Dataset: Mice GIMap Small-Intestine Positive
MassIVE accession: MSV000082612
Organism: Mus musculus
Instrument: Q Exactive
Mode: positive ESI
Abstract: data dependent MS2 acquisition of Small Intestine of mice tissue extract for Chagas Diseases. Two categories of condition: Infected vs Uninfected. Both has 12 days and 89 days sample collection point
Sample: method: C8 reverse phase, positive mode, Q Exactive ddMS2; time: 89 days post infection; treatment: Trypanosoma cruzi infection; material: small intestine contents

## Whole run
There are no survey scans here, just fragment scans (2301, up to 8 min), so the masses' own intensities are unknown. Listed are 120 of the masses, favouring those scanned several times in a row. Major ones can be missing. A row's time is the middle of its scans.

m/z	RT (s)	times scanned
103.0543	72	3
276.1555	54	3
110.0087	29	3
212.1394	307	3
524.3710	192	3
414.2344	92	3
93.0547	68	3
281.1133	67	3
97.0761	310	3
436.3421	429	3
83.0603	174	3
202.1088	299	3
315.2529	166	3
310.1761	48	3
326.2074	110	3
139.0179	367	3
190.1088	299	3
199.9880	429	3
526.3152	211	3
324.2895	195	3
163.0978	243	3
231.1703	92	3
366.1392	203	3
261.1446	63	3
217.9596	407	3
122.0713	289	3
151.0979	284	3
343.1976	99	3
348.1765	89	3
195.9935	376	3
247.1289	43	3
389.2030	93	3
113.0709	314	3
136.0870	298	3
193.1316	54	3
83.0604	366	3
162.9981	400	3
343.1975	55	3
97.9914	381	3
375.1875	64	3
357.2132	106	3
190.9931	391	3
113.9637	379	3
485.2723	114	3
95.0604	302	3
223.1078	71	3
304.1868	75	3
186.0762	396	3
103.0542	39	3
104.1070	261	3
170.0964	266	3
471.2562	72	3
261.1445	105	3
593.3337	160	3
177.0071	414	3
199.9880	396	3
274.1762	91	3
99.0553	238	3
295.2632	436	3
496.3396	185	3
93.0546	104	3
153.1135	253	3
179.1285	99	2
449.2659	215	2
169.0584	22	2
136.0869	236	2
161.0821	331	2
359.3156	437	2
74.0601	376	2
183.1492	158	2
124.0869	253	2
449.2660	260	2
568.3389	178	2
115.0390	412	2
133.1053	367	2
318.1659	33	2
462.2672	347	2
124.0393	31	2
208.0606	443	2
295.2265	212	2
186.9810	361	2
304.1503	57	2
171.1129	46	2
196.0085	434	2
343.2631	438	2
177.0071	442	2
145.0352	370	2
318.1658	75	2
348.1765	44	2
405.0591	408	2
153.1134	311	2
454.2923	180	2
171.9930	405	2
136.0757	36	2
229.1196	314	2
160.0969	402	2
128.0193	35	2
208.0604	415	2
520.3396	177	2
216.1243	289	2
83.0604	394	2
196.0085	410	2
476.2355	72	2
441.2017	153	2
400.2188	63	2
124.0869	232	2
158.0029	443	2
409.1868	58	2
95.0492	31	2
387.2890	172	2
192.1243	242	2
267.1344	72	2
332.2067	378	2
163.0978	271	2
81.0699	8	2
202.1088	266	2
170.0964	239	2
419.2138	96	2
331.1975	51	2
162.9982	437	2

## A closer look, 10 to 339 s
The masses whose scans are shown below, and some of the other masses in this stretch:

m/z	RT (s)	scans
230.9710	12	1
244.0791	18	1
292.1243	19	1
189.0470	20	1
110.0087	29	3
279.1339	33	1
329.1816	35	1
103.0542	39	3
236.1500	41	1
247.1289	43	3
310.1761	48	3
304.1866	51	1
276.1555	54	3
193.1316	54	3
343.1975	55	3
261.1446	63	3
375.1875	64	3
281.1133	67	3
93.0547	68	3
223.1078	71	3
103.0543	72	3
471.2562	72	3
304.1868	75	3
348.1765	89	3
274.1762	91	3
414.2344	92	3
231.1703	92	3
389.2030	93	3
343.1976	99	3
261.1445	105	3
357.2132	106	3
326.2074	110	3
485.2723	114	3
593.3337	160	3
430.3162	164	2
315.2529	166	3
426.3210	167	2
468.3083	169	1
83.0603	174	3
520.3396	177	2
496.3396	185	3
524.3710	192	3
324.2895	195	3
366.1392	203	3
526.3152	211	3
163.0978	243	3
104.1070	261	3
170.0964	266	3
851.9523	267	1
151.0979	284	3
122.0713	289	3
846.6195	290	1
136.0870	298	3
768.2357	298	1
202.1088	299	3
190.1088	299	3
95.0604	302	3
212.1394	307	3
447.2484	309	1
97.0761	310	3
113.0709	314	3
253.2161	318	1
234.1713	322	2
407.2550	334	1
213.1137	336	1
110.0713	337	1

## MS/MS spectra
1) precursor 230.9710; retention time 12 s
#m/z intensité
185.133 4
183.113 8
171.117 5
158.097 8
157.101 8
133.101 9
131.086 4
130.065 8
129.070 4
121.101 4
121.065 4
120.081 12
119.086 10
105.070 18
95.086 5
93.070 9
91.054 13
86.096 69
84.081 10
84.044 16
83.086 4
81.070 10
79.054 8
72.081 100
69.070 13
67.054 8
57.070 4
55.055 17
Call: Unknown.

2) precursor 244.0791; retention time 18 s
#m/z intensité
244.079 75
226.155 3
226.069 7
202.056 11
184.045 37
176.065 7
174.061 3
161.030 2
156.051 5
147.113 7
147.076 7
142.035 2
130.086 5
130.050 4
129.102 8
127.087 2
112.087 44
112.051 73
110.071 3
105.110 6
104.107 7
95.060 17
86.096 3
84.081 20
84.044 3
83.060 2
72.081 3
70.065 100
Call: Tentative composition C8H15NNaO6+. Another ion of the same compound would help confirm this.

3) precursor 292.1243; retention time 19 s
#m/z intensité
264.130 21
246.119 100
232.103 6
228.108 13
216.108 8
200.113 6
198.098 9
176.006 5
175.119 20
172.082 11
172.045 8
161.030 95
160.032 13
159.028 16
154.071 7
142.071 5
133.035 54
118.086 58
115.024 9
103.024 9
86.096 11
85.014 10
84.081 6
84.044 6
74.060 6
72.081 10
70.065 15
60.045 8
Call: Neutral losses: CO to 264.130, CH2O2 to 246.119, CH2O2 + H2O to 228.108. Small ions: 86.096 C5H12N+, 84.081 C5H10N+, 84.044 C4H6NO+, 74.060 C3H8NO+, 72.081 C4H10N+, 70.065 C4H8N+, 60.045 C2H6NO+.

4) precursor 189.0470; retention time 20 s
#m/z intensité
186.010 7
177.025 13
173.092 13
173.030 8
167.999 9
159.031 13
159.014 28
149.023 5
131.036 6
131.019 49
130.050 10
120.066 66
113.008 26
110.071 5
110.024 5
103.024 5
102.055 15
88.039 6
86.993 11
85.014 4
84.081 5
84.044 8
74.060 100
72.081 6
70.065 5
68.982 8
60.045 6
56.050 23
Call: Small ions: 130.050 C5H8NO3+, 120.066 C4H10NO3+, 88.039 C3H6NO2+, 60.045 C2H6NO+.

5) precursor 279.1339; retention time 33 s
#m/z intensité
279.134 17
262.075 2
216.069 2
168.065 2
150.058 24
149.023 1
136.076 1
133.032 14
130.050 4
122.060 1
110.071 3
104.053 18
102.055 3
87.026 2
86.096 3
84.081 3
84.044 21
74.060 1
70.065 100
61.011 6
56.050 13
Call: [M+H]+ of C14H18N2O4; a weak lead is prolyltyrosine, O=C(O)C(Cc1ccc(O)cc1)NC(=O)C1CCCN1 or something close to it. Likely class: Carboxylic acids and derivatives.
Assigned peaks: 56.050: C3H6N+; 70.065: C4H8N+; 84.044: C4H6NO+ (loss of C10H13NO3); 279.134: C14H19N2O4+ precursor

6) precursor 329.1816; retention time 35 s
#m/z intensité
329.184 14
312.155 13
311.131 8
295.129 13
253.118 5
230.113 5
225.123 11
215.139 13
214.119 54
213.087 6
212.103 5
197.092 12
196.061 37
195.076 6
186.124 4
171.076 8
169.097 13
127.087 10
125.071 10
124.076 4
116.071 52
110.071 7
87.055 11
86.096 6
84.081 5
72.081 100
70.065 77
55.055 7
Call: [M+H]+ of C14H24N4O5; a weak lead is Val-Asn-Pro, CC(C)C(N)C(=O)NC(CC(N)=O)C(=O)N1CCCC1C(=O)O or something close to it.
Assigned peaks: 55.055: C4H7+; 70.065: C4H8N+; 72.081: C4H10N+; 84.081: C5H10N+; 86.096: C5H12N+; 87.055: C3H7N2O+; 110.071: C5H8N3+; 116.071: C5H10NO2+; 124.076: C7H10NO+; 125.071: C6H9N2O+; 127.087: C6H11N2O+; 169.097: C8H13N2O2+ (loss of C6H12N2O3); 171.076: C7H11N2O3+ (loss of C7H14N2O2); 186.124: C8H16N3O2+ (loss of C6H9NO3); 195.076: C9H11N2O3+ (loss of C5H14N2O2); 196.061: C9H10NO4+ (loss of C5H15N3O); 197.092: C9H13N2O3+ (loss of C5H12N2O2); 212.103: C9H14N3O3+ (loss of C5H11NO2); 213.087: C9H13N2O4+ (loss of C5H12N2O); 214.119: C9H16N3O3+ (loss of C5H9NO2); 215.139: C10H19N2O3+ (loss of C4H6N2O2); 225.123: C11H17N2O3+ (loss of C3H8N2O2); 230.113: C9H16N3O4+ (loss of C5H9NO); 253.118: C12H17N2O4+ (loss of C2H8N2O); 312.155: C14H22N3O5+ (loss of NH3); 329.184: C14H25N4O5+ precursor

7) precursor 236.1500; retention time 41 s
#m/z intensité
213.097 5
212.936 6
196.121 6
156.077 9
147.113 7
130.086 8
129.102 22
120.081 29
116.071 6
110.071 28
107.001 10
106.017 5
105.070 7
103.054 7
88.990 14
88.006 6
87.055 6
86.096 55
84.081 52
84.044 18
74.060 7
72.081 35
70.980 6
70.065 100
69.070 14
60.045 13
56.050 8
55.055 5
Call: Tentative formulas, best first: C11H18N5O+, score 0.28; C10H22NO5+, score 0.09. Small ions: 130.086 C6H12NO2+, 129.102 C6H13N2O+, 116.071 C5H10NO2+, 110.071 C5H8N3+, 87.055 C3H7N2O+, 86.096 C5H12N+, 84.081 C5H10N+, 74.060 C3H8NO+, 72.081 C4H10N+, 70.065 C4H8N+, 69.070 C5H9+, 60.045 C2H6NO+, 56.050 C3H6N+, 55.055 C4H7+.

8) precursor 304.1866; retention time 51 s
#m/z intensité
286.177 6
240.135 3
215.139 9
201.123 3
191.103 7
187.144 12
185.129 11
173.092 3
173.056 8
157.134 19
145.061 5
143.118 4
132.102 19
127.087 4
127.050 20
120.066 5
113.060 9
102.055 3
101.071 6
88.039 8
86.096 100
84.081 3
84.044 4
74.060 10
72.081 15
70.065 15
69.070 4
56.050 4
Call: Likely formula C13H25N3O5 ([M+H]+, ion C13H26N3O5+).
Assigned peaks: 69.070: C5H9+; 70.065: C4H8N+; 72.081: C4H10N+; 74.060: C3H8NO+; 84.044: C4H6NO+; 86.096: C5H12N+; 88.039: C3H6NO2+; 101.071: C4H9N2O+; 113.060: C6H9O2+ (loss of C7H17N3O3); 120.066: C4H10NO3+ (loss of C9H16N2O2); 127.050: C5H7N2O2+ (loss of C8H19NO3); 132.102: C6H14NO2+ (loss of C7H12N2O3); 145.061: C5H9N2O3+ (loss of C8H17NO2); 157.134: C8H17N2O+ (loss of C5H9NO4); 173.056: C6H9N2O4+ (loss of C7H17NO); 185.129: C9H17N2O2+ (loss of C4H9NO3); 187.144: C9H19N2O2+ (loss of C4H7NO3); 191.103: C7H15N2O4+ (loss of C6H11NO); 215.139: C10H19N2O3+ (loss of C3H7NO2); 286.177: C13H24N3O4+ (loss of H2O)
Chance of each structure for C13H25N3O5 [M+H]+: Ile-Ala-Thr, CCC(C)C(N)C(=O)NC(C)C(=O)NC(C(=O)O)C(C)O: 0.23; Ile-Thr-Ala, CCC(C)C(N)C(=O)NC(C(=O)NC(C)C(=O)O)C(C)O: 0.04; not listed: 0.73

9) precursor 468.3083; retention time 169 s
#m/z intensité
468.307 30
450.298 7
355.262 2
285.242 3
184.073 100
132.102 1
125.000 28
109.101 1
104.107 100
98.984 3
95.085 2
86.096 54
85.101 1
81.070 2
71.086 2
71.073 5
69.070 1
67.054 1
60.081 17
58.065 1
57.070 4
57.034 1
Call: Fragments are those of a lysophosphatidylcholine. Mass fits LPC 14:0, C22H46NO7P, as [M+H]+.
Assigned peaks: 60.081: C3H10N+; 86.096: C5H12N+; 104.107: C5H14NO+; 125.000: C2H6O4P+; 184.073: C5H15NO4P+; 450.298: C22H45NO6P+ (loss of H2O); 468.307: C22H47NO7P+ precursor

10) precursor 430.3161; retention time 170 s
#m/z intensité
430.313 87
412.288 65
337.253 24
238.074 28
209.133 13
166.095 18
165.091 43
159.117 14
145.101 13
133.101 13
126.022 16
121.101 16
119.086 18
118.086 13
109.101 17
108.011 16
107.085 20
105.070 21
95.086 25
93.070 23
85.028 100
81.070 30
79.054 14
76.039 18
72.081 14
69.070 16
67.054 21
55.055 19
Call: Lipid: CAR 16:1;O2 (C23H43NO6, [M+H]+).
Assigned peaks: 55.055: C4H7+; 67.054: C5H7+; 69.070: C5H9+; 72.081: C4H10N+; 76.039: C2H6NO2+; 79.054: C6H7+; 81.070: C6H9+; 85.028: C4H5O2+; 93.070: C7H9+; 95.086: C7H11+; 105.070: C8H9+; 107.085: C8H11+; 109.101: C8H13+; 118.086: C5H12NO2+; 119.086: C9H11+; 121.101: C9H13+; 133.101: C10H13+; 145.101: C11H13+; 159.117: C12H15+; 165.091: C10H13O2+; 209.133: C16H17+; 430.313: C23H44NO6+ precursor

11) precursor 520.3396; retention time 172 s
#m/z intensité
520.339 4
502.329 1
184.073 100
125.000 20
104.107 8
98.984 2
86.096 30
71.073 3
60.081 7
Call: Lipid: LPC 18:2 (C26H50NO7P, [M+H]+).
Assigned peaks: 60.081: C3H10N+; 86.096: C5H12N+; 104.107: C5H14NO+; 125.000: C2H6O4P+; 184.073: C5H15NO4P+; 520.339: C26H51NO7P+ precursor

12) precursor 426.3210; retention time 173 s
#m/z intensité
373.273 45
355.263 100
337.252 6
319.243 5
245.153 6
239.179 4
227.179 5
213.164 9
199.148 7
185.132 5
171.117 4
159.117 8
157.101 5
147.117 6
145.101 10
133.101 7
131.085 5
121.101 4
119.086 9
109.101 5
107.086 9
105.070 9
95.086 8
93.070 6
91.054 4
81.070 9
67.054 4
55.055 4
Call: cholic acid, C24H40O5, [M+NH4]+, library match (level 2). SMILES CC(CCC(=O)O)C1CCC2C3C(O)CC4CC(O)CCC4(C)C3CC(O)C12C.
Assigned peaks: 55.055: C4H7+; 67.054: C5H7+; 81.070: C6H9+; 91.054: C7H7+; 93.070: C7H9+; 95.086: C7H11+; 105.070: C8H9+; 107.086: C8H11+; 109.101: C8H13+; 119.086: C9H11+; 121.101: C9H13+; 131.085: C10H11+; 133.101: C10H13+; 145.101: C11H13+; 147.117: C11H15+; 157.101: C12H13+; 159.117: C12H15+; 171.117: C13H15+; 185.132: C14H17+; 199.148: C15H19+; 213.164: C16H21+; 227.179: C17H23+; 337.252: C24H33O+; 355.263: C24H35O2+; 373.273: C24H37O3+ (loss of 2 H2O + NH3)

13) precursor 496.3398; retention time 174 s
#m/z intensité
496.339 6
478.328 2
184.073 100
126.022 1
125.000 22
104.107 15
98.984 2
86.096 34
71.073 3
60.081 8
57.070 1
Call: Fragments are those of a lysophosphatidylcholine. Mass fits LPC 16:0, C24H50NO7P, as [M+H]+.
Assigned peaks: 60.081: C3H10N+; 86.096: C5H12N+; 104.107: C5H14NO+; 125.000: C2H6O4P+; 184.073: C5H15NO4P+; 496.339: C24H51NO7P+ precursor

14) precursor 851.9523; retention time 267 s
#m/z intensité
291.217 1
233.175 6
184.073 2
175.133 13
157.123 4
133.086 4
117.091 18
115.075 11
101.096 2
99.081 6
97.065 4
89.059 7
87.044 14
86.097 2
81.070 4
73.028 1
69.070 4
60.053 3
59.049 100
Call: Small ions: 117.091 C6H13O2+, 115.075 C6H11O2+, 99.081 C6H11O+, 89.059 C4H9O2+, 87.044 C4H7O2+, 59.049 C3H7O+.

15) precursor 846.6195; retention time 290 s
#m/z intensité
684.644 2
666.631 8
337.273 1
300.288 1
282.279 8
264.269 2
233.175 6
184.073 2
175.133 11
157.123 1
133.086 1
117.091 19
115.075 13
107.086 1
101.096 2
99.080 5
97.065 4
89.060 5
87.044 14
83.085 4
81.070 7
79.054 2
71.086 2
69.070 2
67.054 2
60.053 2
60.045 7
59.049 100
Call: Small ions: 117.091 C6H13O2+, 115.075 C6H11O2+, 99.080 C6H11O+, 87.044 C4H7O2+, 81.070 C6H9+, 60.045 C2H6NO+, 59.049 C3H7O+.

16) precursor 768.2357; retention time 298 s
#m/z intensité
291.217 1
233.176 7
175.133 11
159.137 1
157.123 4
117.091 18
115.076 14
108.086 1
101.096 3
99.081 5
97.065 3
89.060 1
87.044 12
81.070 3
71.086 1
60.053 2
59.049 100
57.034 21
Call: Small ions: 117.091 C6H13O2+, 115.076 C6H11O2+, 99.081 C6H11O+, 87.044 C4H7O2+, 59.049 C3H7O+, 57.034 C3H5O+.

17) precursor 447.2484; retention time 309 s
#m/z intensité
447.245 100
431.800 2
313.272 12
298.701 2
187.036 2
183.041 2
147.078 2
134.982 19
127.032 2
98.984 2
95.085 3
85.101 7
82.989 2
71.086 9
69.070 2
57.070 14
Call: Small ions: 95.085 C7H11+, 85.101 C6H13+, 71.086 C5H11+, 69.070 C5H9+, 57.070 C4H9+.

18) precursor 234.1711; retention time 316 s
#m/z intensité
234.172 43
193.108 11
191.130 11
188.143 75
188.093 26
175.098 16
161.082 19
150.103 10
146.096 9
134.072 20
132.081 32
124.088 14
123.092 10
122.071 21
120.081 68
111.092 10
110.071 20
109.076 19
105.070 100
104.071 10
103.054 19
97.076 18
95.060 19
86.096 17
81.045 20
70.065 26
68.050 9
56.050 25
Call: Tentative composition C12H20N5+. Another ion of the same compound would help confirm this.
Assigned peaks: 56.050: C3H6N+ (loss of C9H14N4); 68.050: C4H6N+ (loss of C8H14N4); 70.065: C4H8N+ (loss of C8H12N4); 81.045: C4H5N2+ (loss of C8H15N3); 86.096: C5H12N+ (loss of C7H8N4); 95.060: C5H7N2+ (loss of C7H13N3); 97.076: C5H9N2+ (loss of C7H11N3); 103.054: C8H7+ (loss of C4H13N5); 105.070: C8H9+ (loss of C4H11N5); 109.076: C6H9N2+ (loss of C6H11N3); 110.071: C5H8N3+ (loss of C7H12N2); 111.092: C6H11N2+ (loss of C6H9N3); 120.081: C8H10N+ (loss of C4H10N4); 122.071: C6H8N3+ (loss of C6H12N2); 123.092: C7H11N2+ (loss of C5H9N3); 132.081: C9H10N+ (loss of C3H10N4); 134.072: C7H8N3+ (loss of C5H12N2); 146.096: C10H12N+ (loss of C2H8N4); 150.103: C8H12N3+ (loss of C4H8N2); 161.082: C8H9N4+ (loss of C4H11N); 175.098: C9H11N4+ (loss of C3H9N); 191.130: C10H15N4+ (loss of C2H5N); 234.172: C12H20N5+ precursor

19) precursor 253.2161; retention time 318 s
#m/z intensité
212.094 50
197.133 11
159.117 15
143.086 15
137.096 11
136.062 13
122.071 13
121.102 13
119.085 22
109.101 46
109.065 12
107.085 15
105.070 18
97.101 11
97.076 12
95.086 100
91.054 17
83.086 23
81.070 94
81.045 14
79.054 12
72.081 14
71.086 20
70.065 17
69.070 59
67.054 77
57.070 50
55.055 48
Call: Small ions: 137.096 C9H13O+, 121.102 C9H13+, 109.101 C8H13+, 109.065 C7H9O+, 107.085 C8H11+, 97.101 C7H13+, 95.086 C7H11+, 83.086 C6H11+, 81.070 C6H9+, 79.054 C6H7+, 71.086 C5H11+, 69.070 C5H9+, 67.054 C5H7+, 57.070 C4H9+, 55.055 C4H7+.

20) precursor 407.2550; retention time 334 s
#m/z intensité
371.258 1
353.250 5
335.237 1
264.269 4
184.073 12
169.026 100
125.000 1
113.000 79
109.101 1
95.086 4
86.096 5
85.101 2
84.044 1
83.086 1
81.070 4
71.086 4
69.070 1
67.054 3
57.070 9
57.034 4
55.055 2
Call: Likely formula C20H39O6P ([M+H]+, ion C20H40O6P+).
Assigned peaks: 57.070: C4H9+; 71.086: C5H11+; 113.000: CH6O4P+; 169.026: C4H10O5P+
Chance of each structure: CCCCCCCCCCCCCCCC(=O)OCC1COP(=O)(OC)O1 as [M+H]+ (in silico): 0.16; CCCCCCCCCCCCCCCC(=O)OCC(O)COP(=O)(O)OC as [M+H-H2O]+: 0.09; not listed: 0.75

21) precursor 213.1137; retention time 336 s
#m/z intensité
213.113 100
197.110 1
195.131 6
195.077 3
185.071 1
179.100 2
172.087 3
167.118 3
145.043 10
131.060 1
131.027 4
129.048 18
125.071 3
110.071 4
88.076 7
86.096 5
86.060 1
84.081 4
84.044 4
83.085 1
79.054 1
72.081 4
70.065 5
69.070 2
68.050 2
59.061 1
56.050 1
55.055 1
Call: Small ions: 172.087 C10H10N3+, 131.060 C8H7N2+, 86.096 C5H12N+, 84.081 C5H10N+, 83.085 C6H11+, 79.054 C6H7+, 72.081 C4H10N+, 70.065 C4H8N+, 69.070 C5H9+, 68.050 C4H6N+, 59.061 C2H7N2+, 56.050 C3H6N+, 55.055 C4H7+.

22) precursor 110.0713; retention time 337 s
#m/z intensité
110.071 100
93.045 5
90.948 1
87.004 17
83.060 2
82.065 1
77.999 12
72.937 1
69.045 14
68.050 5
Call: Ion formula C5H8N3+; adduct and structure open.

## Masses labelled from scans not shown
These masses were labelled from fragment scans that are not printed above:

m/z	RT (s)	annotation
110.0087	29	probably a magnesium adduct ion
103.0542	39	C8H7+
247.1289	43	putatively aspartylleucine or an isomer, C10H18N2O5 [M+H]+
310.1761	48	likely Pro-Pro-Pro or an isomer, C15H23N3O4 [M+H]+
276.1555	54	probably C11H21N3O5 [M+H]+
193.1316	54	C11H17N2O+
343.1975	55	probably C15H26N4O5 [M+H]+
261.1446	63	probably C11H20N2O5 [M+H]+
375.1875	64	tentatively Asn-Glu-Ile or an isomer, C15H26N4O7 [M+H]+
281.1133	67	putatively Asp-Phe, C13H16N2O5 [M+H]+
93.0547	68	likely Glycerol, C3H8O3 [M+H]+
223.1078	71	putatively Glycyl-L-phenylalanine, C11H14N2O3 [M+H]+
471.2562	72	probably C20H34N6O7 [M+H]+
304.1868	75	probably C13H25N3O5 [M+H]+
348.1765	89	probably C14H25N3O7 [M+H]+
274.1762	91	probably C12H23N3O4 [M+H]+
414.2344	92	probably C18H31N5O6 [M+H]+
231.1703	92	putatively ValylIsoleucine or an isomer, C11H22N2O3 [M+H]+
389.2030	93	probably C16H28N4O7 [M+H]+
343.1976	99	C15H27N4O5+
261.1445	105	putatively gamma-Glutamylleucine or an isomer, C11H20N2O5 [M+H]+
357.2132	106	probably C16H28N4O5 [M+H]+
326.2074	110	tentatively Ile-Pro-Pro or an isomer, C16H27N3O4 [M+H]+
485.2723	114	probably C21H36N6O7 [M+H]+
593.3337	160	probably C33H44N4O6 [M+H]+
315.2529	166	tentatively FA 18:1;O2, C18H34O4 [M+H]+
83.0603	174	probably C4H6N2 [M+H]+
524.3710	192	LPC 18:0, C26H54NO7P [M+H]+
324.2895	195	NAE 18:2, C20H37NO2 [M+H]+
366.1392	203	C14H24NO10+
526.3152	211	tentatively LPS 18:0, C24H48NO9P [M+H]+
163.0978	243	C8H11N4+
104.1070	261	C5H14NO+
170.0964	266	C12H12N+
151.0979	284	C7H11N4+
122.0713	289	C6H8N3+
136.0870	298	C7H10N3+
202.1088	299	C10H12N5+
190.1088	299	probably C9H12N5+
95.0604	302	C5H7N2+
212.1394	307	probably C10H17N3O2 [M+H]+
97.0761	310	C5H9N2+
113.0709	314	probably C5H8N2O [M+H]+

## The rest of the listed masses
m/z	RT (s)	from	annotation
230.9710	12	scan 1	not assigned
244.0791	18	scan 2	tentatively C8H15NNaO6+
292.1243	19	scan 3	not assigned
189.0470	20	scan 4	not assigned
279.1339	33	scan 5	tentatively prolyltyrosine or an isomer, C14H18N2O4 [M+H]+
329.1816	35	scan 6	tentatively Val-Asn-Pro or an isomer, C14H24N4O5 [M+H]+
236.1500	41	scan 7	not assigned
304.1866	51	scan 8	probably C13H25N3O5 [M+H]+
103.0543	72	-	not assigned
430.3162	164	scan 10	CAR 16:1;O2, C23H43NO6 [M+H]+
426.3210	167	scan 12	putatively cholic acid, C24H40O5 [M+NH4]+
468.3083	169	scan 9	LPC 14:0, C22H46NO7P [M+H]+
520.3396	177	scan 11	LPC 18:2, C26H50NO7P [M+H]+
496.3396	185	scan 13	LPC 16:0, C24H50NO7P [M+H]+
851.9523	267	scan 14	not assigned
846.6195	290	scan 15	not assigned
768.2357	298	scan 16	not assigned
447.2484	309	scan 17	not assigned
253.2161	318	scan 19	not assigned
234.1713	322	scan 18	tentatively C12H20N5+
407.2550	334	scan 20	probably C20H39O6P [M+H]+
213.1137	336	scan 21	not assigned
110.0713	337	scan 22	probably C5H8N3+